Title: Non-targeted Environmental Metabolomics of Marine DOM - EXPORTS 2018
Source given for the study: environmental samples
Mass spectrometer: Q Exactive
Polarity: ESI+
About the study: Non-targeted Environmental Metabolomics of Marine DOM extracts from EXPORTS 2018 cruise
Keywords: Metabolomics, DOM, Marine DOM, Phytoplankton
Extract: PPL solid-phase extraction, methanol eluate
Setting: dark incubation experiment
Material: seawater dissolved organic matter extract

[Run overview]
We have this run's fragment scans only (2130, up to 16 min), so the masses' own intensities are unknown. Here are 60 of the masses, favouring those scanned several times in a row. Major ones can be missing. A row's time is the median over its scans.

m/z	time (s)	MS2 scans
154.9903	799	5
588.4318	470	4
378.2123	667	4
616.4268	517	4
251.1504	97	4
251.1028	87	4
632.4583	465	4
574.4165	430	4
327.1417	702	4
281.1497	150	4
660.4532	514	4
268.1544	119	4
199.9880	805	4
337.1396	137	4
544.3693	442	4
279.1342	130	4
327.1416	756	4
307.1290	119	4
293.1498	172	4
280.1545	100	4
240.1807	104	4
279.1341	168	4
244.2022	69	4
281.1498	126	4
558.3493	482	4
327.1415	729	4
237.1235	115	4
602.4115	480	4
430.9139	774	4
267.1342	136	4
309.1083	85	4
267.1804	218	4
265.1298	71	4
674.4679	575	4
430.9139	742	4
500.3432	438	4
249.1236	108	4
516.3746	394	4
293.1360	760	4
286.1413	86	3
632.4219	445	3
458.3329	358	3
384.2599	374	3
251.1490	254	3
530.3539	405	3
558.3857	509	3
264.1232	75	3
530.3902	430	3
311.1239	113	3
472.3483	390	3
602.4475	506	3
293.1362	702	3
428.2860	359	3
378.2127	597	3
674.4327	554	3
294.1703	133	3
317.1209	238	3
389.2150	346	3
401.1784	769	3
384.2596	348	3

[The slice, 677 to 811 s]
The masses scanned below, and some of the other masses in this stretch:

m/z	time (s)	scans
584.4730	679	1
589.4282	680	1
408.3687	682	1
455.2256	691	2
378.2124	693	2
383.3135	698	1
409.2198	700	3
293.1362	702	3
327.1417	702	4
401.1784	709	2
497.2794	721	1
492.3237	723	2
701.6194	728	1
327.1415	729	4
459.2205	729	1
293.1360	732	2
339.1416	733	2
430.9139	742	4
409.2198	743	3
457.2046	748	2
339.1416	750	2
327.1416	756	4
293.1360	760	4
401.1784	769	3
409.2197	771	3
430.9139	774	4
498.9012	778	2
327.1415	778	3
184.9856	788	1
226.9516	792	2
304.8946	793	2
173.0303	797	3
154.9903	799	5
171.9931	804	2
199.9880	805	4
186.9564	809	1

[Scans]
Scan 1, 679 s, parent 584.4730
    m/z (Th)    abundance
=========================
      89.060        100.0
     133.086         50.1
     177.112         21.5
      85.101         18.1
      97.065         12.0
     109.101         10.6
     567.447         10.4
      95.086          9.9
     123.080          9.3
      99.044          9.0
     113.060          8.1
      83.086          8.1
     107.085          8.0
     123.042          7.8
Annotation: [M+NH4]+ of C30H62O9; a weak lead is CCCCCCCCCCCCCCOCCOCCOCCOCCOCCOCCOCCOCCO or something close to it. Confidence 0.61.
Peak assignments:
567.447 C30H63O9+
177.112 C8H17O4+
133.086 C6H13O3+
123.080 C8H11O+
113.060 C6H9O2+
109.101 C8H13+
107.085 C8H11+
99.044 C5H7O2+
97.065 C6H9O+
95.086 C7H11+
89.060 C4H9O2+
85.101 C6H13+
83.086 C6H11+

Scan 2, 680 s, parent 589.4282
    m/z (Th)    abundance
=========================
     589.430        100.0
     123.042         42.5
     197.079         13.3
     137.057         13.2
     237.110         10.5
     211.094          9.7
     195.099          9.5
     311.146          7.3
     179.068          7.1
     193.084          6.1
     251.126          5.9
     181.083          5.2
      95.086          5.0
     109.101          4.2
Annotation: Appears at about the same time as scan 1, and together they fit one molecule, C30H62O9, as [M+NH4]+ there and [M+Na]+ here. That would make the ion C30H62NaO9+.
Peak assignments:
589.430 C30H62NaO9+ precursor
109.101 C8H13+
95.086 C7H11+

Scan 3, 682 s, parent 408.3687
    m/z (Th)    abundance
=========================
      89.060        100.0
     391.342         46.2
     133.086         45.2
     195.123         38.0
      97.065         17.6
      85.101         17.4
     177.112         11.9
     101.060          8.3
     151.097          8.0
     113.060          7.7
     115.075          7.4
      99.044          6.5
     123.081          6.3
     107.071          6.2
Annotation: [M+NH4]+ of C22H46O5; a weak lead is 2-[2-[2-(2-tetradecoxyethoxy)ethoxy]ethoxy]ethanol, CCCCCCCCCCCCCCOCCOCCOCCOCCO or something close to it. Confidence 0.66.
Peak assignments:
391.342 C22H47O5+
195.123 C8H19O5+
151.097 C6H15O4+
123.081 C8H11O+
115.075 C6H11O2+
113.060 C6H9O2+
107.071 C4H11O3+
101.060 C5H9O2+
99.044 C5H7O2+
97.065 C6H9O+
85.101 C6H13+

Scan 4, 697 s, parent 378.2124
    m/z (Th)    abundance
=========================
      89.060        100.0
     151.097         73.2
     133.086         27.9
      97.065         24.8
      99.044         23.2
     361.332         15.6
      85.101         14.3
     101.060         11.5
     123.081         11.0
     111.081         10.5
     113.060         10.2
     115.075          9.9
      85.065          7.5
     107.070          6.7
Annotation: Ion formula probably C17H32NO8+. Confidence 0.82.
Peak assignments:
151.097 C6H15O4+
133.086 C6H13O3+
123.081 C8H11O+
115.075 C6H11O2+
113.060 C6H9O2+
111.081 C7H11O+
107.070 C4H11O3+
101.060 C5H9O2+
99.044 C5H7O2+
97.065 C6H9O+
89.060 C4H9O2+
85.101 C6H13+
85.065 C5H9O+

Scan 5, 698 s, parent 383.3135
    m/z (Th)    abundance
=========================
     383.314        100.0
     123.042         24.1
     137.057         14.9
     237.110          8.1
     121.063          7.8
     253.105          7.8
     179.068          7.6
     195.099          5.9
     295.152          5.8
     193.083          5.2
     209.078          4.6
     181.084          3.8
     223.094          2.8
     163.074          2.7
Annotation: [M+Na]+ of C21H44O4; a weak lead is 2-[2-(2-pentadecoxyethoxy)ethoxy]ethanol, CCCCCCCCCCCCCCCOCCOCCOCCO or something close to it. This ion alone may not settle the call. Confidence 0.50.

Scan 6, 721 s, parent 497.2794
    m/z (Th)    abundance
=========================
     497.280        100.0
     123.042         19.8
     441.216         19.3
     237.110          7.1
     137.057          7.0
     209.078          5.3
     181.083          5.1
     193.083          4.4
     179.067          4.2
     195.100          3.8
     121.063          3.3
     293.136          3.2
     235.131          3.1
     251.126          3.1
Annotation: The ion is C28H43NaO4P+. This ion alone may not settle the call.

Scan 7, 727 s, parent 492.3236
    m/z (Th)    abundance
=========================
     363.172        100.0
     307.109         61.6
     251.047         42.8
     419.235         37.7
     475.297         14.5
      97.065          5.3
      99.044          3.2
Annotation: Tentatively bis(2,4-ditert-butylphenyl) hydrogen phosphate, CC(C)(C)c1ccc(OP(=O)(O)Oc2ccc(C(C)(C)C)cc2C(C)(C)C)c(C(C)(C)C)c1 (C28H43O4P, [M+NH4]+). Confidence 0.63.
Chance of each structure for C28H43O4P [M+NH4]+:
bis(2,4-ditert-butylphenyl) hydrogen phosphate, CC(C)(C)c1ccc(OP(=O)(O)Oc2ccc(C(C)(C)C)cc2C(C)(C)C)c(C(C)(C)C)c1, p=0.63
bis(2,6-ditert-butylphenyl) hydrogen phosphate, CC(C)(C)c1cccc(C(C)(C)C)c1OP(=O)(O)Oc1c(C(C)(C)C)cccc1C(C)(C)C, p=0.04
bis(3,5-ditert-butylphenyl) hydrogen phosphate, CC(C)(C)c1cc(OP(=O)(O)Oc2cc(C(C)(C)C)cc(C(C)(C)C)c2)cc(C(C)(C)C)c1, p=0.03
other, p=0.30
Peak assignments:
475.297 C28H44O4P+
419.235 C24H36O4P+
363.172 C20H28O4P+
307.109 C16H20O4P+
251.047 C12H12O4P+
97.065 C6H9O+

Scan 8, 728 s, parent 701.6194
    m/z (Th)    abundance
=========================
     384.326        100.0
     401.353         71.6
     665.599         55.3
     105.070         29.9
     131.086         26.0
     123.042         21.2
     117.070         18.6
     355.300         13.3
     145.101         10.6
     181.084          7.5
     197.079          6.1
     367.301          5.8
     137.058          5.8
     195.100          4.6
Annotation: [M+H]+ of C44H80N2O4; a weak lead is CCCCCCC(O)CCCCCCCCCCC(=O)NCc1cccc(CNC(=O)CCCCCCCCCCC(O)CCCCCC)c1 or something close to it. Confidence 0.52.
Peak assignments:
665.599 C44H77N2O2+
401.353 C26H45N2O+
384.326 C26H42NO+
355.300 C25H39O+
145.101 C11H13+
131.086 C10H11+
117.070 C9H9+
105.070 C8H9+

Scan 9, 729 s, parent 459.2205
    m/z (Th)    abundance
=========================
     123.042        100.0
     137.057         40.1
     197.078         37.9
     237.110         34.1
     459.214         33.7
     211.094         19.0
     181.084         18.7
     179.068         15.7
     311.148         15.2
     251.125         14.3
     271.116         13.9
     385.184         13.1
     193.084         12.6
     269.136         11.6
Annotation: Probably not a sample metabolite as such: magnesium adduct ion, MgC16H38N3O8Cl+. Confidence 0.57.

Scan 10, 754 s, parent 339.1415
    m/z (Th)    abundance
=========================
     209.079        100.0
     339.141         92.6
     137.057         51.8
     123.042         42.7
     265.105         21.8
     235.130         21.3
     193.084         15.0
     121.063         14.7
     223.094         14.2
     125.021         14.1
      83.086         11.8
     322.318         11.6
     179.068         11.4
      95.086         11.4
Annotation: C15H24NaO7+; most likely C15H24O7 as [M+Na]+. No structure assigned. Confidence 0.88.
Peak assignments:
339.141 C15H24NaO7+ precursor
265.105 C12H18NaO5+
235.130 C12H20NaO3+
223.094 C10H16NaO4+
209.079 C9H14NaO4+
193.084 C9H14NaO3+
179.068 C8H12NaO3+
137.057 C6H10NaO2+
125.021 C4H6NaO3+
123.042 C5H8NaO2+
121.063 C6H10NaO+
95.086 C7H11+
83.086 C6H11+

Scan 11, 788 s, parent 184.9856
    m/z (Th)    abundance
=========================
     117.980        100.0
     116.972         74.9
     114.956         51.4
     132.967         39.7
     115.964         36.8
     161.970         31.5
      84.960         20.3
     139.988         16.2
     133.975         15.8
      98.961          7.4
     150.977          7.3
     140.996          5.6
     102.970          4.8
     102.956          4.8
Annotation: Likely inorganic or metal-containing ion. Confidence 0.80.

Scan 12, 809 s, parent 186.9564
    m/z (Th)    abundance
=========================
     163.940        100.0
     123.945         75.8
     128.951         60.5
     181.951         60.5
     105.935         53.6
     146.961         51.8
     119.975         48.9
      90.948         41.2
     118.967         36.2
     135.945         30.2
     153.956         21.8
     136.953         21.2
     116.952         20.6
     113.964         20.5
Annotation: Likely inorganic or metal-containing ion. Confidence 0.80.

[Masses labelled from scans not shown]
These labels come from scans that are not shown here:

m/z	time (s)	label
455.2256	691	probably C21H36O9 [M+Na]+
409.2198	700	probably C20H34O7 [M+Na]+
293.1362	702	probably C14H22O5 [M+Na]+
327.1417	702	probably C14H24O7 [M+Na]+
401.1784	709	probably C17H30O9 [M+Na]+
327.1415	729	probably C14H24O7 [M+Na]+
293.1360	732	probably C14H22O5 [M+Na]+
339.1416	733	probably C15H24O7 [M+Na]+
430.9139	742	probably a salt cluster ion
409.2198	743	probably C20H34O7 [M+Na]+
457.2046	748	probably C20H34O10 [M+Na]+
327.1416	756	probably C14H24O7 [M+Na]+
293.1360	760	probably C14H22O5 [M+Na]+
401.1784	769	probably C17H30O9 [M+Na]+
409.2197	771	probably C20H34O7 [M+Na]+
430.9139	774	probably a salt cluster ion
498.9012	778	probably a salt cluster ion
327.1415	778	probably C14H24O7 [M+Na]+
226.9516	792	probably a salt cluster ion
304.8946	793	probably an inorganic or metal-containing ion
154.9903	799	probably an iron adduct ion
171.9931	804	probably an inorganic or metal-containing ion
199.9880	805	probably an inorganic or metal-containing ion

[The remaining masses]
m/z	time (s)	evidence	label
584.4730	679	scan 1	tentatively CCCCCCCCCCCCCCOCCOCCOCCOCCOCCOCCOCCOCCO or an isomer, C30H62O9 [M+NH4]+, usually a lab contaminant
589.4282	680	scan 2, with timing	probably [M+Na]+ of the molecule that gives 584.4730 (tentatively CCCCCCCCCCCCCCOCCOCCOCCOCCOCCOCCOCCOCCO or an isomer), usually a lab contaminant
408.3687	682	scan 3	tentatively 2-[2-[2-(2-tetradecoxyethoxy)ethoxy]ethoxy]ethanol or an isomer, C22H46O5 [M+NH4]+, usually a lab contaminant
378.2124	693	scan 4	tentatively C17H32NO8+
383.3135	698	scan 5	tentatively 2-[2-(2-pentadecoxyethoxy)ethoxy]ethanol or an isomer, C21H44O4 [M+Na]+, usually a lab contaminant
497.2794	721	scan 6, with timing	probably [M+Na]+ of the molecule that gives 492.3237 (C28H43O4P), usually a lab contaminant
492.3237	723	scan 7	tentatively bis(2,4-ditert-butylphenyl) hydrogen phosphate, C28H43O4P [M+NH4]+, usually a lab contaminant
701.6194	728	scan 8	tentatively CCCCCCC(O)CCCCCCCCCCC(=O)NCc1cccc(CNC(=O)CCCCCCCCCCC(O)CCCCCC)c1 or an isomer, C44H80N2O4 [M+H]+, usually a lab contaminant
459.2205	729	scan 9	probably a magnesium adduct ion
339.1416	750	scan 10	probably C15H24O7 [M+Na]+
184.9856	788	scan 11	probably an inorganic or metal-containing ion
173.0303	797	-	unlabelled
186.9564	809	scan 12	probably an inorganic or metal-containing ion

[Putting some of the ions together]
- At 679 s, 2 masses probably come from one molecule, tentatively CCCCCCCCCCCCCCOCCOCCOCCOCCOCCOCCOCCOCCO or an isomer (C30H62O9), usually a lab contaminant: 584.4730 [M+NH4]+ and 589.4282 [M+Na]+.
- At 723 s, 2 masses probably come from one molecule, tentatively bis(2,4-ditert-butylphenyl) hydrogen phosphate (C28H43O4P), usually a lab contaminant: 492.3237 [M+NH4]+ and 497.2794 [M+Na]+.